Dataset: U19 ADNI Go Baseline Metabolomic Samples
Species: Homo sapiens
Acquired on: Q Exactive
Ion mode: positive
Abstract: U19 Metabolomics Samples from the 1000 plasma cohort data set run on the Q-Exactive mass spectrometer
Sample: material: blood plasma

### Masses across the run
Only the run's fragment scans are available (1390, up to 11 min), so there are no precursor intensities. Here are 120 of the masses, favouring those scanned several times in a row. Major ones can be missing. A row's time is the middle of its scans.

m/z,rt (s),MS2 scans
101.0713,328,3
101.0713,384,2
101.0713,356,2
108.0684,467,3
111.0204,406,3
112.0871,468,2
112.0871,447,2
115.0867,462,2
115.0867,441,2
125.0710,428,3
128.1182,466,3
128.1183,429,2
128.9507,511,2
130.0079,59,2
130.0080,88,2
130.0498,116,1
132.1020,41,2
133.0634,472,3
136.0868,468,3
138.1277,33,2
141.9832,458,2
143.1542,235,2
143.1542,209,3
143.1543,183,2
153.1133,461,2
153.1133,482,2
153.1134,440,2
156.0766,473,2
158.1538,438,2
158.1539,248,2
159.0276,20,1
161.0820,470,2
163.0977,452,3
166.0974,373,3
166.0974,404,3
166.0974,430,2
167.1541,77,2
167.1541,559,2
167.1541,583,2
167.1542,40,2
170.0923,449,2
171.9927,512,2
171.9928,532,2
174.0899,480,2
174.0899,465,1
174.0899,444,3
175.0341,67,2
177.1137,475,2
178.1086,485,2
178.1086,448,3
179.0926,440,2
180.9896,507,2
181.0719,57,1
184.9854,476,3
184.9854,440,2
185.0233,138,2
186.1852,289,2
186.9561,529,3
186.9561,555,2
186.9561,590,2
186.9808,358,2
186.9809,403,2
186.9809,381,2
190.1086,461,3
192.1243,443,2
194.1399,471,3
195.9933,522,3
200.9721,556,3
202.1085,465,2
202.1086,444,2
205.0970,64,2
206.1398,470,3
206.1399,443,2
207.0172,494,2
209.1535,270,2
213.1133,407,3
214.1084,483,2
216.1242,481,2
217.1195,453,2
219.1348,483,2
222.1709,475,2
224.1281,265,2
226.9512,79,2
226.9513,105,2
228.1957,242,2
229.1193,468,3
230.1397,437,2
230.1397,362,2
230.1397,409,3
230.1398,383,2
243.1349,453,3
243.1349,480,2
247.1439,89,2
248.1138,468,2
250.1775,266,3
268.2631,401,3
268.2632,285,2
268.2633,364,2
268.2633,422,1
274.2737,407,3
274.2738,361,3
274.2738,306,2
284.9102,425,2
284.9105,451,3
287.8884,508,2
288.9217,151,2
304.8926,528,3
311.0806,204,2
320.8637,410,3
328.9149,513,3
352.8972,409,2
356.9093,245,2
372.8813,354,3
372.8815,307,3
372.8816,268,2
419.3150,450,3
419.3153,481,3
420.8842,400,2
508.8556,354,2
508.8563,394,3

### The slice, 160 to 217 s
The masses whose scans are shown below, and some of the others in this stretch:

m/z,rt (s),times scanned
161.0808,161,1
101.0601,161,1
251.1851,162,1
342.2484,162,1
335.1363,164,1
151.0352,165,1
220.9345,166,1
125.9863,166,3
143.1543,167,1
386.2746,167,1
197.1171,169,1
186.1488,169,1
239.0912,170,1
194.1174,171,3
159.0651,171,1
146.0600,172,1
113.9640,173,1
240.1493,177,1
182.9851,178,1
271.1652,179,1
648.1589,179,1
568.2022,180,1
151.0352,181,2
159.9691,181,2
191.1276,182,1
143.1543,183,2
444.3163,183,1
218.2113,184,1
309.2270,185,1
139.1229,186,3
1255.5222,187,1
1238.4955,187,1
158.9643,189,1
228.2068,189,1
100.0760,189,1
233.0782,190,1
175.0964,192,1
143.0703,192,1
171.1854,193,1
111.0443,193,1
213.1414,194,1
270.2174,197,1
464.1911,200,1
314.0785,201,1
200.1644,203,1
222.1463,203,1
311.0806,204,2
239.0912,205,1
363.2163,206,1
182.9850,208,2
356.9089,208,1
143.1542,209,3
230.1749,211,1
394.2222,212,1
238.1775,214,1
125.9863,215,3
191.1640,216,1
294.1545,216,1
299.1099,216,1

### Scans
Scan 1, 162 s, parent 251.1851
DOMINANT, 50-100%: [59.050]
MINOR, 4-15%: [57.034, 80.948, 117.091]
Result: [M+H]+ of C12H26O5; best candidate, uncertain: Tetrapropylene glycol, CC(O)COC(C)COC(C)COC(C)CO. Confidence 0.50.
Fragment ions:
57.034 C3H5O+
59.050 C3H7O+
117.091 C6H13O2+
Candidates for C12H26O5 [M+H]+, with the chance of each:
50% Tetrapropylene glycol, CC(O)COC(C)COC(C)COC(C)CO
6% CC(O)COC(C)COCC(C)OCC(C)O
5% 1-[2-[2-(2-hydroxypropoxy)propoxy]propoxy]propan-2-ol, CC(O)COCC(C)OCC(C)OCC(C)O
5% CC(O)COCC(C)OC(C)COCC(C)O
5% 3-[3-[3-(3-hydroxypropoxy)propoxy]propoxy]propan-1-ol, OCCCOCCCOCCCOCCCO
29% other

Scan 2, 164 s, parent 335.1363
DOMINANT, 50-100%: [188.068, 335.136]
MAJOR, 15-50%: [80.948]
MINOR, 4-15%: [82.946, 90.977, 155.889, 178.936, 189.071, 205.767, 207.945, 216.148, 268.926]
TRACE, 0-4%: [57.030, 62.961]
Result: [M+Na]+ of C18H20N2O3; probably Phe-Phe, NC(Cc1ccccc1)C(=O)NC(Cc1ccccc1)C(=O)O or a near isomer. This scan alone may not settle the call. Confidence 0.77.
Fragment ions:
188.068 C9H11NNaO2+
335.136 precursor

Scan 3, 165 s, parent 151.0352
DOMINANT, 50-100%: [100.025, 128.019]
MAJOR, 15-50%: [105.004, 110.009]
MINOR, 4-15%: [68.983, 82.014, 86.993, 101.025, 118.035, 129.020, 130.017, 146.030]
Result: Probably not a sample metabolite as such: magnesium adduct ion, MgC5H7N2O2+. Confidence 0.79.

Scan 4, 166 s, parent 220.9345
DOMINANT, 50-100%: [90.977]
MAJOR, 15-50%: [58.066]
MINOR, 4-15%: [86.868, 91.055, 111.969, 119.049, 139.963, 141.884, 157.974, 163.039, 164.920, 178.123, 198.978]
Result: Reads as inorganic or metal-containing ion. Confidence 0.80.

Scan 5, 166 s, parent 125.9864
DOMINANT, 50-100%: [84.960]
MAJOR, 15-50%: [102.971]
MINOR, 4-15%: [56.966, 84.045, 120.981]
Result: Probably not a sample metabolite as such: calcium adduct ion, CaC3H4NO2+. Confidence 0.65.

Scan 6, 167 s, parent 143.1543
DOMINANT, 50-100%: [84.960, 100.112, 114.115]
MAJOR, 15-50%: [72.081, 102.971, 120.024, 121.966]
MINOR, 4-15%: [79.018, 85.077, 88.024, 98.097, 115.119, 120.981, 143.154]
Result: Likely formula C8H18N2 ([M+H]+, ion C8H19N2+). Confidence 0.74.
Fragment ions:
72.081 C4H10N+ (C4H9N lost)
85.077 C4H9N2+ (C4H10 lost)
98.097 C6H12N+ (C2H7N lost)
100.112 C6H14N+ (C2H5N lost)
143.154 precursor

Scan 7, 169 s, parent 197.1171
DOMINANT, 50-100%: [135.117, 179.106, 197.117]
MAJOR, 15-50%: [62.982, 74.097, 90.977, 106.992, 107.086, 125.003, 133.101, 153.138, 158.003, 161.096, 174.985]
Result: Likely Loliolide, CC1(C)CC(O)CC2(C)OC(=O)C=C12 (C11H16O3, [M+H]+).

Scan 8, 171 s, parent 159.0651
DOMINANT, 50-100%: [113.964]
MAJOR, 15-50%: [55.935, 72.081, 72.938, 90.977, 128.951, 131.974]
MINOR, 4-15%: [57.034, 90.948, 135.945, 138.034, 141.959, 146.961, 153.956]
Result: Composition C7H11O4+; not identified further. Possibly formed in the source. Much of the strong signal is not assigned to this ion.

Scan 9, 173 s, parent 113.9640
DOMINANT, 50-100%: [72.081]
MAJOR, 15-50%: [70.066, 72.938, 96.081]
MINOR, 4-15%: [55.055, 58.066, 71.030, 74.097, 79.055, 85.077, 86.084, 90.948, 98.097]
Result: No formula scored well. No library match.

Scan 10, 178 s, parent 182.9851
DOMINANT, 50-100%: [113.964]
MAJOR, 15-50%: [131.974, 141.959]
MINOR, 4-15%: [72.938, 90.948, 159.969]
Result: Reads as inorganic or metal-containing ion. Confidence 0.80.

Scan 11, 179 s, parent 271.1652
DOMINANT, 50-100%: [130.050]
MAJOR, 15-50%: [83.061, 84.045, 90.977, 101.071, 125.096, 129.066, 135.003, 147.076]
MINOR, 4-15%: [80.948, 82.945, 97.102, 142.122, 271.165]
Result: Likely the lipid FA 8:1 amide of glutamine (C13H22N2O4, [M+H]+). Confidence 0.76.
Fragment ions:
83.061 C4H7N2+
84.045 C4H6NO+
97.102 C7H13+
101.071 C4H9N2O+
125.096 C8H13O+
129.066 C5H9N2O2+
130.050 C5H8NO3+
142.122 C8H16NO+
147.076 C5H11N2O3+
271.165 precursor

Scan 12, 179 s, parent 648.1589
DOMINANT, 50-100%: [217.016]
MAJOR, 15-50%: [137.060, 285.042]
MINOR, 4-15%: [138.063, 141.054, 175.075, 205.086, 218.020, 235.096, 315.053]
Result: Likely formula C26H30O16S ([M+NH4]+, ion C26H34NO16S+). Confidence 0.80.
Fragment ions:
137.060 C8H9O2+
141.054 C7H9O3+
175.075 C11H11O2+
205.086 C12H13O3+
217.016 C8H9O5S+
235.096 C13H15O4+

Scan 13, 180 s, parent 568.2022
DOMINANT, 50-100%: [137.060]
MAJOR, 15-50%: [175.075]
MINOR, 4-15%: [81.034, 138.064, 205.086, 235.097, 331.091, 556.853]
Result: Likely formula C26H30O13 ([M+NH4]+, ion C26H34NO13+). Confidence 0.84.
Fragment ions:
81.034 C5H5O+
137.060 C8H9O2+
175.075 C11H11O2+
205.086 C12H13O3+
235.097 C13H15O4+

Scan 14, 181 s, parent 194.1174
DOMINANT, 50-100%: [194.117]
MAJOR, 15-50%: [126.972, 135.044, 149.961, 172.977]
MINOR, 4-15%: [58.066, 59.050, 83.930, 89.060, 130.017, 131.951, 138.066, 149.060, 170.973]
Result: Composition C11H16NO2+; not identified further. This scan alone may not settle the call.

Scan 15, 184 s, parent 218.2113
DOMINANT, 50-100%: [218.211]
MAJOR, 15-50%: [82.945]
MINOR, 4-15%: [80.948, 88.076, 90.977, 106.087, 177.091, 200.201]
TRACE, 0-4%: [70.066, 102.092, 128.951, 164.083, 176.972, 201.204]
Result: Composition C12H28NO2+; not identified further.

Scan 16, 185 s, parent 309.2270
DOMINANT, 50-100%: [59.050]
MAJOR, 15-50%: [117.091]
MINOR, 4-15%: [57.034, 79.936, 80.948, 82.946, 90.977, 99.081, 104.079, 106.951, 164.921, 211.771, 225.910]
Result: [M+H]+ of C15H32O6; best candidate, uncertain: PPG (5), CC(O)COC(C)COC(C)COC(C)COC(C)CO. This scan alone may not settle the call. Confidence 0.53.
Fragment ions:
57.034 C3H5O+
59.050 C3H7O+
99.081 C6H11O+
117.091 C6H13O2+
Candidates for C15H32O6 [M+H]+, with the chance of each:
53% PPG (5), CC(O)COC(C)COC(C)COC(C)COC(C)CO
6% CC(O)COC(C)COCC(C)OCC(C)OCC(C)O
41% other

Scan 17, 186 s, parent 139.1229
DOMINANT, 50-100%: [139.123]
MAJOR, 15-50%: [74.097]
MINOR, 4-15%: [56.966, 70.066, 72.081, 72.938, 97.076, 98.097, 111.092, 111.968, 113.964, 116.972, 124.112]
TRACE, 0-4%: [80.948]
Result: Ion formula probably C8H15N2+. The call may need more than this one scan. Confidence 0.73.
Fragment ions:
70.066 C4H8N+ (C4H7N lost)
72.081 C4H10N+ (C4H5N lost)
74.097 C4H12N+ (C4H3N lost)
97.076 C5H9N2+ (C3H6 lost)
98.097 C6H12N+ (C2H3N lost)
111.092 C6H11N2+ (C2H4 lost)
139.123 precursor

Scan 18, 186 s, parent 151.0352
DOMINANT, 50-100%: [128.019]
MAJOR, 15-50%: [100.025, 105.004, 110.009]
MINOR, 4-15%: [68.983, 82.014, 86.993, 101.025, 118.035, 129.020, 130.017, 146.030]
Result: Probably not a sample metabolite as such: magnesium adduct ion, MgC5H7N2O2+. Confidence 0.79.

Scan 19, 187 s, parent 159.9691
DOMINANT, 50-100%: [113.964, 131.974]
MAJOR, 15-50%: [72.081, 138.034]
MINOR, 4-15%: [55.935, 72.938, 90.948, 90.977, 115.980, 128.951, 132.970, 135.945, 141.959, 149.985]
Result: Reads as inorganic or metal-containing ion. Confidence 0.80.

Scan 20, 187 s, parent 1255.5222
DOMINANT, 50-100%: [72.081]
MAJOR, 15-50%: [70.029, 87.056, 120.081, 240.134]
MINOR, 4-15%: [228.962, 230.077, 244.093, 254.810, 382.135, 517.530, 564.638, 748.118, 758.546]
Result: Small ions: 120.081 C8H10N+, 87.056 C3H7N2O+. Commonly read as 120.081 (phenylalanine immonium), though other structures fit. No formula scored well. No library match.

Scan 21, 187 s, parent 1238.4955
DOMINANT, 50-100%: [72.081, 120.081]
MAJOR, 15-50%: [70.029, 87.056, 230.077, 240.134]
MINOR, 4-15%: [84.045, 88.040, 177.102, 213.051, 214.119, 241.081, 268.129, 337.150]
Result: Small ions: 120.081 C8H10N+, 88.040 C3H6NO2+, 87.056 C3H7N2O+, 84.045 C4H6NO+, 72.081 C4H10N+. Commonly read as 120.081 (phenylalanine immonium), though other structures fit. No formula scored well. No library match.

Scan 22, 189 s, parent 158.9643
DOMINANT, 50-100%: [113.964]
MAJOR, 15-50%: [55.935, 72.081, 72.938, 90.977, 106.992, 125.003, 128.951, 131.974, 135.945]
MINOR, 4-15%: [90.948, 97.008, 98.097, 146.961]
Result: Reads as salt cluster ion. Confidence 0.80.

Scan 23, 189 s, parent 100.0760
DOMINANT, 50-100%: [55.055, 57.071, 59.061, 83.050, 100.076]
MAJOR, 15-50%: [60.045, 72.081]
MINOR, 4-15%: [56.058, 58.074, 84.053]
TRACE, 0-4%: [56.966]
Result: Likely formula C5H9NO ([M+H]+, ion C5H10NO+). Confidence 0.80.
Fragment ions:
55.055 C4H7+ (CH3NO lost)
57.071 C4H9+ (HNCO lost)
60.045 C2H6NO+ (C3H4 lost)
72.081 C4H10N+ (CO lost)
83.050 C5H7O+ (NH3 lost)
100.076 precursor
Candidates for C5H9NO [M+H]+, with the chance of each:
18% 2-methylbut-2-enamide, CC=C(C)C(N)=O
82% other

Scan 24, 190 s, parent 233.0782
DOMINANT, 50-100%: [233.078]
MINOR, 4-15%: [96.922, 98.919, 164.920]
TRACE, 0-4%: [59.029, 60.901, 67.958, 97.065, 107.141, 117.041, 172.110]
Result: Reads as inorganic or metal-containing ion. Confidence 0.80.

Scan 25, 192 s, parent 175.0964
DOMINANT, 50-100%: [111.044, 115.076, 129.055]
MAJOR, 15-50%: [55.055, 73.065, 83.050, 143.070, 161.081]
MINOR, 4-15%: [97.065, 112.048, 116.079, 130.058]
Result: Likely Dimethyl adipate, COC(=O)CCCCC(=O)OC (C8H14O4, [M+H]+). Confidence 0.77. Class: Fatty Acyls.
Fragment ions:
55.055 C4H7+
73.065 C4H9O+
83.050 C5H7O+ (C3H8O3 lost)
97.065 C6H9O+ (C2H6O3 lost)
111.044 C6H7O2+
115.076 C6H11O2+ from *CCCCC(=O)OC
129.055 C6H9O3+ (C2H6O lost)
143.070 C7H11O3+ (CH4O lost)
161.081 C7H13O4+ (CH2 lost)
Candidates for C8H14O4 [M+H]+, with the chance of each:
77% Dimethyl adipate, COC(=O)CCCCC(=O)OC
23% other

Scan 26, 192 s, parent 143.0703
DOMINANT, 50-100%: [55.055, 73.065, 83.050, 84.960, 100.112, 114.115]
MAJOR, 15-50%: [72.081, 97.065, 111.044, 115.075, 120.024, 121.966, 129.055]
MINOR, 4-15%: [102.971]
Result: Composition C7H11O3+; not identified further. Possibly formed in the source. Confidence 0.99.
Fragment ions:
55.055 C4H7+ (C3H4O3 lost)
73.065 C4H9O+ (C3H2O2 lost)
83.050 C5H7O+ (C2H4O2 lost)
97.065 C6H9O+ (CH2O2 lost)
111.044 C6H7O2+ (CH4O lost)
115.075 C6H11O2+ (CO lost)
129.055 C6H9O3+ (CH2 lost)

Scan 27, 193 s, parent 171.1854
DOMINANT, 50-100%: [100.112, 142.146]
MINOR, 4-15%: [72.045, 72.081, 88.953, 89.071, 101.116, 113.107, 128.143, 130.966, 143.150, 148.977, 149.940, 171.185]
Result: Likely formula C10H22N2 ([M+H]+, ion C10H23N2+). Confidence 0.89.
Fragment ions:
72.081 C4H10N+ (C6H13N lost)
100.112 C6H14N+ (C4H9N lost)
113.107 C6H13N2+ (C4H10 lost)
128.143 C8H18N+ (C2H5N lost)
171.185 precursor
Candidates for C10H22N2 [M+H]+, with the chance of each:
17% N,N,N',N'-tetraethylethene-1,2-diamine, CCN(C=CN(CC)CC)CC
83% other

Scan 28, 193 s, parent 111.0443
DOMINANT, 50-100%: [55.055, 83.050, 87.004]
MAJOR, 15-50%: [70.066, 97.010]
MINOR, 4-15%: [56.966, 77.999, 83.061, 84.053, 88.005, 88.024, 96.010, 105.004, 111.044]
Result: Mass differences fit CO to 83.050. Small ions: 83.050 C5H7O+. No formula scored well. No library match.

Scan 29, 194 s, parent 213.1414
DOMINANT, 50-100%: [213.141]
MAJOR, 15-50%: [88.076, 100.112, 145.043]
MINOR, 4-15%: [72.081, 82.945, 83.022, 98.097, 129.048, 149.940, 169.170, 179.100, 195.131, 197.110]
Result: Mass differences fit H2O to 195.131. Small ions: 100.112 C6H14N+, 98.097 C6H12N+. No formula scored well. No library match.

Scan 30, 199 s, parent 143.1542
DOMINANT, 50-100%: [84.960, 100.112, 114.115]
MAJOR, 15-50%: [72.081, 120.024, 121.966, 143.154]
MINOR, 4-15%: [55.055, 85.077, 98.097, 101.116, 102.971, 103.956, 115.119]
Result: Likely formula C8H18N2 ([M+H]+, ion C8H19N2+). Confidence 0.74.
Fragment ions:
55.055 C4H7+ (C4H12N2 lost)
72.081 C4H10N+ (C4H9N lost)
85.077 C4H9N2+ (C4H10 lost)
98.097 C6H12N+ (C2H7N lost)
100.112 C6H14N+ (C2H5N lost)
143.154 precursor

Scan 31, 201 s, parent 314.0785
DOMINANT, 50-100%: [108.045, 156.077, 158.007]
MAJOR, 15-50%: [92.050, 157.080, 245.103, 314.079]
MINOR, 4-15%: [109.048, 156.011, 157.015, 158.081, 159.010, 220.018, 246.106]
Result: Small ions: 156.077 C6H10N3O2+, 108.045 C6H6NO+, 92.050 C6H6N+. No formula scored well. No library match.

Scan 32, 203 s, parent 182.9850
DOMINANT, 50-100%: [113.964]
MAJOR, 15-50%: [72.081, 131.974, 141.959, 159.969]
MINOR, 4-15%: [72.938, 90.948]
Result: Reads as inorganic or metal-containing ion. Confidence 0.80.

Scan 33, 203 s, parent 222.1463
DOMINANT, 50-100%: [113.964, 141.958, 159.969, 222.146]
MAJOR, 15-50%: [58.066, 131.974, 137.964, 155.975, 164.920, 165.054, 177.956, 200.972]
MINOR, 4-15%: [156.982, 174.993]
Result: Composition C11H21NNaO2+; not identified further. Another ion of the same compound would help confirm this. Much of the strong signal is not assigned to this ion.

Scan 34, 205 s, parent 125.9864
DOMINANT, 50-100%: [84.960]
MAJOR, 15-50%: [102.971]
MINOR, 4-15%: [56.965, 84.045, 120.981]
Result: Probably not a sample metabolite as such: calcium adduct ion, CaC3H4NO2+. Confidence 0.65.

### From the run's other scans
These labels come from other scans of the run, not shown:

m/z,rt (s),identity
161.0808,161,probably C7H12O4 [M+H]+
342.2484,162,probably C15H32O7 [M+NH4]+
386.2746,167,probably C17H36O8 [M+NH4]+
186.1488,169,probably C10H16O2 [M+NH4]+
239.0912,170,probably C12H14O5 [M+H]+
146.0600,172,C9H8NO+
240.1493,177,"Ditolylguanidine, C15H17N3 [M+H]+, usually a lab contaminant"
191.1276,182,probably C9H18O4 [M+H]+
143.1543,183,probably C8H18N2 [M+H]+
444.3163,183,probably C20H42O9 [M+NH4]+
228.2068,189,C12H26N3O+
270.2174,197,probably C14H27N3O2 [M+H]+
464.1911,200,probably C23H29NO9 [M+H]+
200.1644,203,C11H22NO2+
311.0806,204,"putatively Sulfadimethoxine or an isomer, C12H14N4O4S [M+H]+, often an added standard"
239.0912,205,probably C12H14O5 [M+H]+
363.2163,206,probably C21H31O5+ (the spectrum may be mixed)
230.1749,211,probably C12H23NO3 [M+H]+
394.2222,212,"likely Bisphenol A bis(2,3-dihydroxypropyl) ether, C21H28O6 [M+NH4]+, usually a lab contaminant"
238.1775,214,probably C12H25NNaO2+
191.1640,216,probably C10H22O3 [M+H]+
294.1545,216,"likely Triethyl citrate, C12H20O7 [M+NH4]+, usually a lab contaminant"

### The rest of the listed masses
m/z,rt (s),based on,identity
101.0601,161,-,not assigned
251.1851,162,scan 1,"tentatively Tetrapropylene glycol, C12H26O5 [M+H]+, usually a lab contaminant"
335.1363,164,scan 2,"likely Phe-Phe or an isomer, C18H20N2O3 [M+Na]+"
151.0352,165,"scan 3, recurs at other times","probably a magnesium adduct ion (perhaps background, or a peak's tail)"
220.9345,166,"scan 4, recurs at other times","probably an inorganic or metal-containing ion (perhaps background, or a peak's tail)"
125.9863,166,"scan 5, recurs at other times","probably a calcium adduct ion (perhaps background, or a peak's tail)"
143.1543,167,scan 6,probably C8H18N2 [M+H]+
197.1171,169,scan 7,"likely Loliolide, C11H16O3 [M+H]+"
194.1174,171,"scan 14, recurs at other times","probably C11H16NO2+ (perhaps background, or a peak's tail)"
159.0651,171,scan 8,probably C7H11O4+ (the spectrum may be mixed)
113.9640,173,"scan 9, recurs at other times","not assigned (perhaps background, or a peak's tail)"
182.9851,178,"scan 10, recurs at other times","probably an inorganic or metal-containing ion (perhaps background, or a peak's tail)"
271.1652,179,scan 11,"likely FA 8:1 amide of glutamine, C13H22N2O4 [M+H]+"
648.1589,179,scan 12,probably C26H30O16S [M+NH4]+
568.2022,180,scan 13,probably C26H30O13 [M+NH4]+
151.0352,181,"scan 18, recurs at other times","probably a magnesium adduct ion (perhaps background, or a peak's tail)"
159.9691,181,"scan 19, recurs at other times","probably an inorganic or metal-containing ion (perhaps background, or a peak's tail)"
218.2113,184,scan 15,probably C12H28NO2+
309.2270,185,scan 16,"tentatively PPG (5), C15H32O6 [M+H]+, usually a lab contaminant"
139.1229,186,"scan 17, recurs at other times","tentatively C8H15N2+ (perhaps background, or a peak's tail)"
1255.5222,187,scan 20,not assigned
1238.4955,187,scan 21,not assigned
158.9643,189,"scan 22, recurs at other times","probably a salt cluster ion (perhaps background, or a peak's tail)"
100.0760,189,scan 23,probably C5H9NO [M+H]+
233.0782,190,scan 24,probably an inorganic or metal-containing ion
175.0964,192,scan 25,"likely Dimethyl adipate, C8H14O4 [M+H]+, usually a lab contaminant"
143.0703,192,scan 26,C7H11O3+
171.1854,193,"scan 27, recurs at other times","probably C10H22N2 [M+H]+ (perhaps background, or a peak's tail)"
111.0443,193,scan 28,not assigned
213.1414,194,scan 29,not assigned
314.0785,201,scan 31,not assigned
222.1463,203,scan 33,probably C11H21NNaO2+ (the spectrum may be mixed)
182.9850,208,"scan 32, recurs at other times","probably an inorganic or metal-containing ion (perhaps background, or a peak's tail)"
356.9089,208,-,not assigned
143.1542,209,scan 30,probably C8H18N2 [M+H]+
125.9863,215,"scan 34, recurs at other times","probably a calcium adduct ion (perhaps background, or a peak's tail)"
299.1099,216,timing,"probably [M+Na]+ of the molecule that gives 294.1545 (likely Triethyl citrate), usually a lab contaminant"

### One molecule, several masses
- At 216 s, 2 masses probably come from one molecule, likely Triethyl citrate (C12H20O7), usually a lab contaminant: 294.1545 [M+NH4]+ and 299.1099 [M+Na]+.